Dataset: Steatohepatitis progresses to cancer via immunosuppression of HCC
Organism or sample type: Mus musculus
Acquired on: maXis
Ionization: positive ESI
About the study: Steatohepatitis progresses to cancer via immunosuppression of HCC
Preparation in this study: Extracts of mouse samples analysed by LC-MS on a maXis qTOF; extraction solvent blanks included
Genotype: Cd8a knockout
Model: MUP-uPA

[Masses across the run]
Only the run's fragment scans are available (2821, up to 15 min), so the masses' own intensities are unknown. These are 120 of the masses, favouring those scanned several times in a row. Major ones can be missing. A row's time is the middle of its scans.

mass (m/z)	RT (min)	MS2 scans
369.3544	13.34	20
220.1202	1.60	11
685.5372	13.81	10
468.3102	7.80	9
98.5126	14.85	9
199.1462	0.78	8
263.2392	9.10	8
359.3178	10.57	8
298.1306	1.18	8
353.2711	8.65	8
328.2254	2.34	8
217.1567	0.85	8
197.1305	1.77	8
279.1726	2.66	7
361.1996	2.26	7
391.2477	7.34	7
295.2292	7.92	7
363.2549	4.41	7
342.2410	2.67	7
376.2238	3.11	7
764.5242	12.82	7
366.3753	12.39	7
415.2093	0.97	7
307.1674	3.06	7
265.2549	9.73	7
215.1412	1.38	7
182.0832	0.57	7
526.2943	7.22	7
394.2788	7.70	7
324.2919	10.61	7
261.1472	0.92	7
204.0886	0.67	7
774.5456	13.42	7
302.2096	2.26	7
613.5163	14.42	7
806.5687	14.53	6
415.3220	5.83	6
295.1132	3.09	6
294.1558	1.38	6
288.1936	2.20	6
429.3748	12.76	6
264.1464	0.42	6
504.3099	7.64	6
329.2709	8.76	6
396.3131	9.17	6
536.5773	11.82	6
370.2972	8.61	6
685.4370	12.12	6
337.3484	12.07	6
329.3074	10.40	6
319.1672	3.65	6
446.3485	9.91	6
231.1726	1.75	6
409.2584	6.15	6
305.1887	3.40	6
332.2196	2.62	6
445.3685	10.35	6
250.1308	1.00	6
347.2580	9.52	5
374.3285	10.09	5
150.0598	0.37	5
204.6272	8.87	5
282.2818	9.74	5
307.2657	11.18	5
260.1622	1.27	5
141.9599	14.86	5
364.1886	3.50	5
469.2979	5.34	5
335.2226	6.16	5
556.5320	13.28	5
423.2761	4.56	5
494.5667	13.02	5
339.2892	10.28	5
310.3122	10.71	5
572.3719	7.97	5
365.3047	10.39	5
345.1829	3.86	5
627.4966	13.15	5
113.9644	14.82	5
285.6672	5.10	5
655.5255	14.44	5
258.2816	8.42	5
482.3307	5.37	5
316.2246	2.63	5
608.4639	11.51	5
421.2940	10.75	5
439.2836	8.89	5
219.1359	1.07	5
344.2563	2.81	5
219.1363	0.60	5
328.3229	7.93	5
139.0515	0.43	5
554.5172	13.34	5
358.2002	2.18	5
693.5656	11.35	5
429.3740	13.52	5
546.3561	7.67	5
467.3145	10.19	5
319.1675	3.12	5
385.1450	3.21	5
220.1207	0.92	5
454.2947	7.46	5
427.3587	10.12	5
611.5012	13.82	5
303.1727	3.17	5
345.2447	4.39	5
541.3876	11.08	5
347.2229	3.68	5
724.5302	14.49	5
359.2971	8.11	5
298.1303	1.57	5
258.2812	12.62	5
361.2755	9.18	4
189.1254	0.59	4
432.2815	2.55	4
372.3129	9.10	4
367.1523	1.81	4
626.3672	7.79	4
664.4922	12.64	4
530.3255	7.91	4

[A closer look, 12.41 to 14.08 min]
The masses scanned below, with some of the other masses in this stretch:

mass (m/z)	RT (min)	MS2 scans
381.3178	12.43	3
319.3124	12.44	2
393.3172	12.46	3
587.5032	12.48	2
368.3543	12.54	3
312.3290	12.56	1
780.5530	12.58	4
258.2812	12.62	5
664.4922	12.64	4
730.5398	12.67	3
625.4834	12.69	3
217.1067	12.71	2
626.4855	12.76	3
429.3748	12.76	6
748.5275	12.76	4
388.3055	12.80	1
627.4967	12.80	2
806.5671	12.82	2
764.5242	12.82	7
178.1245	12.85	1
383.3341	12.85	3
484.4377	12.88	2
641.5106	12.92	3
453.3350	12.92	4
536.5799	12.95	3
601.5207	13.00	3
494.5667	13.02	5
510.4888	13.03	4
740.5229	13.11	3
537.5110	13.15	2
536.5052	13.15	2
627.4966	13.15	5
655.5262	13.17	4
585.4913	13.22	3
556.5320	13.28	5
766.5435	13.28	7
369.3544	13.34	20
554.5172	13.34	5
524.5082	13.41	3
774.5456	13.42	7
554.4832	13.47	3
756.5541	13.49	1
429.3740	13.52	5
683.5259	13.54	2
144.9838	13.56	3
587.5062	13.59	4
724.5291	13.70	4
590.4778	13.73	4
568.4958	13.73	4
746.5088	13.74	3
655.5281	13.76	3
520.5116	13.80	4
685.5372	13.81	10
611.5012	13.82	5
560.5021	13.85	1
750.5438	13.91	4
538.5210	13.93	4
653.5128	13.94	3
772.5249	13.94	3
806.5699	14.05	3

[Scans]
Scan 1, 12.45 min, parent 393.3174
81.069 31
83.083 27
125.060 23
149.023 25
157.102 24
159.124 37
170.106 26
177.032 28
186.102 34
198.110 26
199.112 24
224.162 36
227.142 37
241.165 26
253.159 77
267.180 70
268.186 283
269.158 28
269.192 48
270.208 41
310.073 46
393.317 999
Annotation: Likely formula C28H40O ([M+H]+, ion C28H41O+). A better scan would help confirm this. (p = 0.72).
Fragment ions:
81.069 C6H9+
157.102 C12H13+
199.112 C14H15O+
227.142 C16H19O+
253.159 C18H21O+
393.317 C28H41O+ (precursor)
Structure candidates for C28H40O [M+H]+, most likely first:
Ergosta-4,6,8(14),22-tetraen-3-one, CC(C)C(C)C=CC(C)C1CCC2=C3C=CC4=CC(=O)CCC4(C)C3CCC21C: 0.33
CC(C)C(C)C=CC(C)C1CCC2C3C=CC4=CC(=O)CCC4(C)C3=CCC12C: 0.05
24-methylenecholesta-4,6,8(14)-trien-3-one, C=C(CCC(C)C1CCC2=C3C=CC4=CC(=O)CCC4(C)C3CCC21C)C(C)C: 0.03
CC(C)C(C)CCC(C)C1CCC2C3=C(C=CC21C)C1(C)CCC(=O)C=C1C=C3: 0.03
something else: 0.56

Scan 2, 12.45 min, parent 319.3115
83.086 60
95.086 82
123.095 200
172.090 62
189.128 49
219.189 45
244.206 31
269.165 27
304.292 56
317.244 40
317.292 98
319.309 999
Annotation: Best ion formula, uncertain: C21H39N2+. A better scan would help confirm this.

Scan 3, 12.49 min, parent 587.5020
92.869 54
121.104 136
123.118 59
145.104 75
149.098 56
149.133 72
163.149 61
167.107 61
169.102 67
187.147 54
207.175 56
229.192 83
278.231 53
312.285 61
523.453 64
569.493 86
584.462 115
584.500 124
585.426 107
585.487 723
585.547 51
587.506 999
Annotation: Best ion formula, uncertain: C38H67O4+. A better scan would help confirm this.

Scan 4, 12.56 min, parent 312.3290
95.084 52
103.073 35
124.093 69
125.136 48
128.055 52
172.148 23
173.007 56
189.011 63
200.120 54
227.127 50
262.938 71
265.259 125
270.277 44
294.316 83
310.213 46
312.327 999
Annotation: Best ion formula, uncertain: C20H42NO+. A better scan would help confirm this.

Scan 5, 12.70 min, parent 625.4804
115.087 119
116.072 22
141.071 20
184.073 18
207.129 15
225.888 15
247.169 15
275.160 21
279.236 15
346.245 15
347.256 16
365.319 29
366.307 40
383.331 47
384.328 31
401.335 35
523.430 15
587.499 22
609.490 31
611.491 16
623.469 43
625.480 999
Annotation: Best ion formula, uncertain: C40H65O5+. A better scan would help confirm this.

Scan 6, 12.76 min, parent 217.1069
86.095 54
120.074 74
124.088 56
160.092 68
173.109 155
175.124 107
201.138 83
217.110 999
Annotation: Reads as inorganic or metal-containing ion. A better scan would help confirm this. (p = 0.52)

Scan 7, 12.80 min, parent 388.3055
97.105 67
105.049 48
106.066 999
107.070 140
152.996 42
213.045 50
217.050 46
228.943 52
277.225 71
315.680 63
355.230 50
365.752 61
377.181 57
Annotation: Ranked ion formulas (unconfirmed): C21H42NO5+, score 0.28.

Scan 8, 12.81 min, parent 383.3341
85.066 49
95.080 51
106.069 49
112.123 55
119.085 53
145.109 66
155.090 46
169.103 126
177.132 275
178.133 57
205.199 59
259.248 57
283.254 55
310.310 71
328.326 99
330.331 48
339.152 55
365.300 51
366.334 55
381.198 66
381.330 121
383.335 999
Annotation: Best ion formula, uncertain: C27H43O+. A better scan would help confirm this.

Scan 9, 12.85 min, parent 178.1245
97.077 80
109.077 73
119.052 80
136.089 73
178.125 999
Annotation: Best ion formula, uncertain: C11H16NO+. A better scan would help confirm this. (p = 0.87).
Fragment ions:
119.052 C8H7O+
178.125 C11H16NO+ (precursor)

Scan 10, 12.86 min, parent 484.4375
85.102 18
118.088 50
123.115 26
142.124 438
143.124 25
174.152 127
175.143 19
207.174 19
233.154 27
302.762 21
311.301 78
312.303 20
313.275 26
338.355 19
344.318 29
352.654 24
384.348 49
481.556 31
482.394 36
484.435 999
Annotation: Best ion formula, uncertain: C29H58NO4+. (p = 0.82).
Fragment ions:
85.102 C6H13+
118.088 C5H12NO2+
142.124 C8H16NO+
174.152 C9H20NO2+
207.174 C14H23O+
233.154 C15H21O2+
313.275 C19H37O3+
344.318 C20H42NO3+
384.348 C23H46NO3+
484.435 C29H58NO4+ (precursor)

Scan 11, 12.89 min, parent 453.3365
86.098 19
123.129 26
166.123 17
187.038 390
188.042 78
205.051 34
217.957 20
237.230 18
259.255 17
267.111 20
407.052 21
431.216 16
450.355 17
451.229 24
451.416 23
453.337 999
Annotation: Best ion formula, uncertain: C30H45O3+. A better scan would help confirm this.

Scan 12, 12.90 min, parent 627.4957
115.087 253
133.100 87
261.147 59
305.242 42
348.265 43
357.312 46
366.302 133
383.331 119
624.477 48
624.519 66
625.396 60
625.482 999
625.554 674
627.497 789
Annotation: Best ion formula, uncertain: C40H67O5+. A better scan would help confirm this.

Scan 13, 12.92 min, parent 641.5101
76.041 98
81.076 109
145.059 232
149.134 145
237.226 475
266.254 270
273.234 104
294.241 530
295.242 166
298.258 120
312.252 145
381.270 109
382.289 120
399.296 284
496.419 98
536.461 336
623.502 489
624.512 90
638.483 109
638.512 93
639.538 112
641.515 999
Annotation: Likely formula C36H68N2O7 ([M+H]+, ion C36H69N2O7+). (p = 0.83). Likely class: Carboxylic acids and derivatives.
Fragment ions:
76.041 C2H6NO2+
149.134 C11H17+
273.234 C18H29N2+
294.241 C18H32NO2+
298.258 C21H32N+
381.270 C22H37O5+
496.419 C33H54NO2+
536.461 C29H62NO7+
623.502 C36H67N2O6+
641.515 C36H69N2O7+ (precursor)
Structure candidates for C36H68N2O7 [M+H]+, most likely first:
CC(C)CCCCCCCCCCCC(=O)OC(CCCCCCCCCCC(C)C)CC(=O)NCC(=O)NC(CO)C(=O)O: 0.21
NAGlySer 15:0/16:0, CCCCCCCCCCCCCCC(=O)OC(CCCCCCCC)CCCCCCC(=O)NCC(=O)NC(CO)C(=O)O: 0.17
Topostin D (D640), CCCCCCCCCCCCCC(CC(=O)NCC(=O)NC(CO)C(=O)O)OC(=O)CCCCCCCCCCCC(C)C: 0.15
something else: 0.47

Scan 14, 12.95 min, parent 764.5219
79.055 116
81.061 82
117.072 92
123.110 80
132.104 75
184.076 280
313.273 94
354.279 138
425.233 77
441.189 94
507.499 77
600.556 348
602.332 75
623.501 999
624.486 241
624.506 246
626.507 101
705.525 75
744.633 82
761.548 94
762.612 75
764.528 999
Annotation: Best ion formula, uncertain: C43H75NO8P+. (p = 0.83). Likely class: Glycerophospholipids.
Fragment ions:
79.055 C6H7+
117.072 C9H9+
132.104 C6H14NO2+
313.273 C19H37O3+
425.233 C19H38O8P+
507.499 C37H63+
705.525 C42H74O6P+
764.528 C43H75NO8P+ (precursor)

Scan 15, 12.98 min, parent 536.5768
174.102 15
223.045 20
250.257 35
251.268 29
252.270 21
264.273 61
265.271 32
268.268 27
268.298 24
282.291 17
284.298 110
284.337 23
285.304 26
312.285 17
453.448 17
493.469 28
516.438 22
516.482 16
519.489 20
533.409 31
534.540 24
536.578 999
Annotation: Best ion formula, uncertain: C36H74NO+. A better scan would help confirm this.

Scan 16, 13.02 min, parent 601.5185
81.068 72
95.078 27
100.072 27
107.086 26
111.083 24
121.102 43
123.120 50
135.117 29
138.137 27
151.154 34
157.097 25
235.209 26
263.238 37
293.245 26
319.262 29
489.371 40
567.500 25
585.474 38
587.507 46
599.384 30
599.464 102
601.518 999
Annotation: Best ion formula, uncertain: C39H69O4+. A better scan would help confirm this.

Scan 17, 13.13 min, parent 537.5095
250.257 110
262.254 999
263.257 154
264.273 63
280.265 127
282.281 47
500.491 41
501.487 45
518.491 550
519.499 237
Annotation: Likely the lipid Cer 34:2;O2 (C34H65NO3, [M+H]+). What was isolated is the M+1 isotope of that ion. (p = 0.75)

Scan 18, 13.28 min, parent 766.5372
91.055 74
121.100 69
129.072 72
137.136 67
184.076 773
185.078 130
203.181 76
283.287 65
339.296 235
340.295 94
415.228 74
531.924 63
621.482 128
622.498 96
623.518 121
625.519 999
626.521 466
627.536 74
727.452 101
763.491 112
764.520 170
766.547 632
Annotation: Best ion formula, uncertain: C43H77NO8P+. (p = 0.88). Likely class: Glycerophospholipids.
Fragment ions:
91.055 C7H7+
129.072 C10H9+
203.181 C15H23+
622.498 C37H69NO4P+
623.518 C38H72O4P+
766.547 C43H77NO8P+ (precursor)

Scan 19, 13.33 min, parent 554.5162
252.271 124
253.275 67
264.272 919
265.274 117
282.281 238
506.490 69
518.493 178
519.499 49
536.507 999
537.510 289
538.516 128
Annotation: Tentatively the lipid Cer 34:1;O3 (C34H67NO4, [M+H]+). (p = 0.50).
Fragment ions:
252.271 C17H34N+
264.272 C18H34N+
282.281 C18H36NO+
518.493 C34H64NO2+
536.507 C34H66NO3+

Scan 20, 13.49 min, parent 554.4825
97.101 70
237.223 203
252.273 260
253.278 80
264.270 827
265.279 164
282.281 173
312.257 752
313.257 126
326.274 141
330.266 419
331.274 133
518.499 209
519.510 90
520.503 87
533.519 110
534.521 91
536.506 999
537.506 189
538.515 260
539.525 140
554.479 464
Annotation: Composition C33H64NO5+; not identified further. (p = 0.97). Likely class: Carboxylic acids and derivatives.
Fragment ions:
97.101 C7H13+
237.223 C16H29O+
252.273 C17H34N+
264.270 C18H34N+
282.281 C18H36NO+
312.257 C18H34NO3+
326.274 C19H36NO3+
330.266 C18H36NO4+
554.479 C33H64NO5+ (precursor)

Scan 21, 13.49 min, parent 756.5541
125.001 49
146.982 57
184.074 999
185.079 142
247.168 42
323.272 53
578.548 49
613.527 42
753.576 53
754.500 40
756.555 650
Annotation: Likely the lipid PC 34:3 (C42H78NO8P, [M+H]+). (p = 0.75).
Fragment ions:
125.001 C2H6O4P+
184.074 C5H15NO4P+
247.168 C16H23O2+
613.527 C40H69O4+
756.555 C42H79NO8P+ (precursor)

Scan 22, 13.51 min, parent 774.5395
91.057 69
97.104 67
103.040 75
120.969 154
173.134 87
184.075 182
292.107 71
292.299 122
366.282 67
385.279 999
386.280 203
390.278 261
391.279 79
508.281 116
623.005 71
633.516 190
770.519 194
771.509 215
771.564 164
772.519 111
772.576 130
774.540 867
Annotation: Best ion formula, uncertain: C45H77NO7P+. (p = 0.75). Likely class: Glycerophospholipids.
Fragment ions:
91.057 C7H7+
103.040 C4H7O3+
120.969 C2H2O4P+
173.134 C13H17+
292.299 C20H38N+
508.281 C27H43NO6P+
774.540 C45H77NO7P+ (precursor)

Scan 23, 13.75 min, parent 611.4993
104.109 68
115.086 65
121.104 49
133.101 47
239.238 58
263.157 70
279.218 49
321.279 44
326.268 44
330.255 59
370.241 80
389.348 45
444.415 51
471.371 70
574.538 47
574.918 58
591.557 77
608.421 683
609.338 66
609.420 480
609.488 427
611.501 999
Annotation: Fragments with one fitting formula: 121.104 C9H13+, 115.086 C5H11N2O+, 104.109 C5H14NO+.

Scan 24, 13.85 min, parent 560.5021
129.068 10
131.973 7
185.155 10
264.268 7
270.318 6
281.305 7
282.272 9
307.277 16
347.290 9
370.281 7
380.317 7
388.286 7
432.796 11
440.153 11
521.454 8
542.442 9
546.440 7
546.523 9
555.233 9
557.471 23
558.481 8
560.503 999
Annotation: Best ion formula, uncertain: C36H66NO3+. A better scan would help confirm this.

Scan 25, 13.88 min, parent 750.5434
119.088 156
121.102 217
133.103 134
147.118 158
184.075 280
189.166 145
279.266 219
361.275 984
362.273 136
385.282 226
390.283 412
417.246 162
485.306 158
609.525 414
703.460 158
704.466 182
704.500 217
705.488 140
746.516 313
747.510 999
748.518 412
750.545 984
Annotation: Composition C43H77NO7P+; not identified further. (p = 0.99). Likely class: Glycerophospholipids.
Fragment ions:
119.088 C9H11+
121.102 C9H13+
133.103 C10H13+
147.118 C11H15+
189.166 C14H21+
361.275 C23H37O3+
362.273 C22H36NO3+
417.246 C21H38O6P+
485.306 C26H46O6P+
704.500 C41H71NO6P+
705.488 C41H70O7P+
750.545 C43H77NO7P+ (precursor)

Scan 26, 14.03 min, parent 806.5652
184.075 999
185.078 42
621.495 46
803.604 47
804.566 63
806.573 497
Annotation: Likely formula C46H80NO8P ([M+H]+, ion C46H81NO8P+). (p = 0.75) Likely class: Glycerophospholipids.

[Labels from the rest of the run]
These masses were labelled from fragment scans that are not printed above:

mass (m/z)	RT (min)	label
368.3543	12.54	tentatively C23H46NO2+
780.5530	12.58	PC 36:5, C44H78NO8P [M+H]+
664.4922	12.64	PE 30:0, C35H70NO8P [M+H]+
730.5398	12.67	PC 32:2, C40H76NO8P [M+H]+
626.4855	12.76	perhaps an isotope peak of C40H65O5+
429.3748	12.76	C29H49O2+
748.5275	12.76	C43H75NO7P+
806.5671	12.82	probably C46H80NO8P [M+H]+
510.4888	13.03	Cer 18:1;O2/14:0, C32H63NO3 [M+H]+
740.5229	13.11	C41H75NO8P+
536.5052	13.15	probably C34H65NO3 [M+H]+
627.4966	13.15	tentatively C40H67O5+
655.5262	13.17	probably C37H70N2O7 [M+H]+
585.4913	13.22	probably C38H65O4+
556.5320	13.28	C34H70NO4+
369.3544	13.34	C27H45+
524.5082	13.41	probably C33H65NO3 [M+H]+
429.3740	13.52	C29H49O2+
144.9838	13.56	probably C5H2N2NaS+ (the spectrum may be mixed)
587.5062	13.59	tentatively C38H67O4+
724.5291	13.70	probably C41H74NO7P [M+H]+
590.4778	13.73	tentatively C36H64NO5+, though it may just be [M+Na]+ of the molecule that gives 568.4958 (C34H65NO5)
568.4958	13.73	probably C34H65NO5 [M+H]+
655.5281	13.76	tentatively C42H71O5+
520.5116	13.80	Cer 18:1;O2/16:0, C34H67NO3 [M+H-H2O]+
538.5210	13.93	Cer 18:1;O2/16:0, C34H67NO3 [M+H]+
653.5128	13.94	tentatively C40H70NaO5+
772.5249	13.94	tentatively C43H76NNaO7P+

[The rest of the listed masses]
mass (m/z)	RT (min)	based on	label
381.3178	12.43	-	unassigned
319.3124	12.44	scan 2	tentatively C21H39N2+
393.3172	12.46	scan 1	probably C28H40O [M+H]+
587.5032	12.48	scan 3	tentatively C38H67O4+
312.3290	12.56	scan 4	tentatively C20H42NO+
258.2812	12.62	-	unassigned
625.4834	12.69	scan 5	tentatively C40H65O5+
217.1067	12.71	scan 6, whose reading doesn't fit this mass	unassigned
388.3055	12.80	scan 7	unassigned
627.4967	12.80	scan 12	tentatively C40H67O5+
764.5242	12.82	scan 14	tentatively C43H75NO8P+
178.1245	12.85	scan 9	tentatively C11H16NO+
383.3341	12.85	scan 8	tentatively C27H43O+
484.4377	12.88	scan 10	tentatively C29H58NO4+
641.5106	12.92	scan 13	probably C36H68N2O7 [M+H]+
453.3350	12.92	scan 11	tentatively C30H45O3+
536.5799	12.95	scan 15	tentatively C36H74NO+
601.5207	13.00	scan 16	tentatively C39H69O4+
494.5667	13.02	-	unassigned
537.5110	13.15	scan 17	perhaps an isotope peak of C34H66NO3+
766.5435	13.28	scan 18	tentatively C43H77NO8P+
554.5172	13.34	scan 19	tentatively Cer 34:1;O3, C34H67NO4 [M+H]+
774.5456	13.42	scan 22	tentatively C45H77NO7P+
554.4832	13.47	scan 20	C33H64NO5+
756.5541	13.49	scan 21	likely PC 34:3, C42H78NO8P [M+H]+
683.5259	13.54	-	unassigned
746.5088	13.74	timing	probably [M+Na]+ of the molecule that gives 724.5291 (C41H74NO7P)
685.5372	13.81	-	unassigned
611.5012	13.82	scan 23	unassigned
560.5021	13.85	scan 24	tentatively C36H66NO3+
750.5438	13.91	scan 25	C43H77NO7P+
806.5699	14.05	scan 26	probably C46H80NO8P [M+H]+

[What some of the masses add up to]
- At 13.70 min, 2 masses probably come from one molecule, C41H74NO7P: 724.5291 [M+H]+ and 746.5088 [M+Na]+.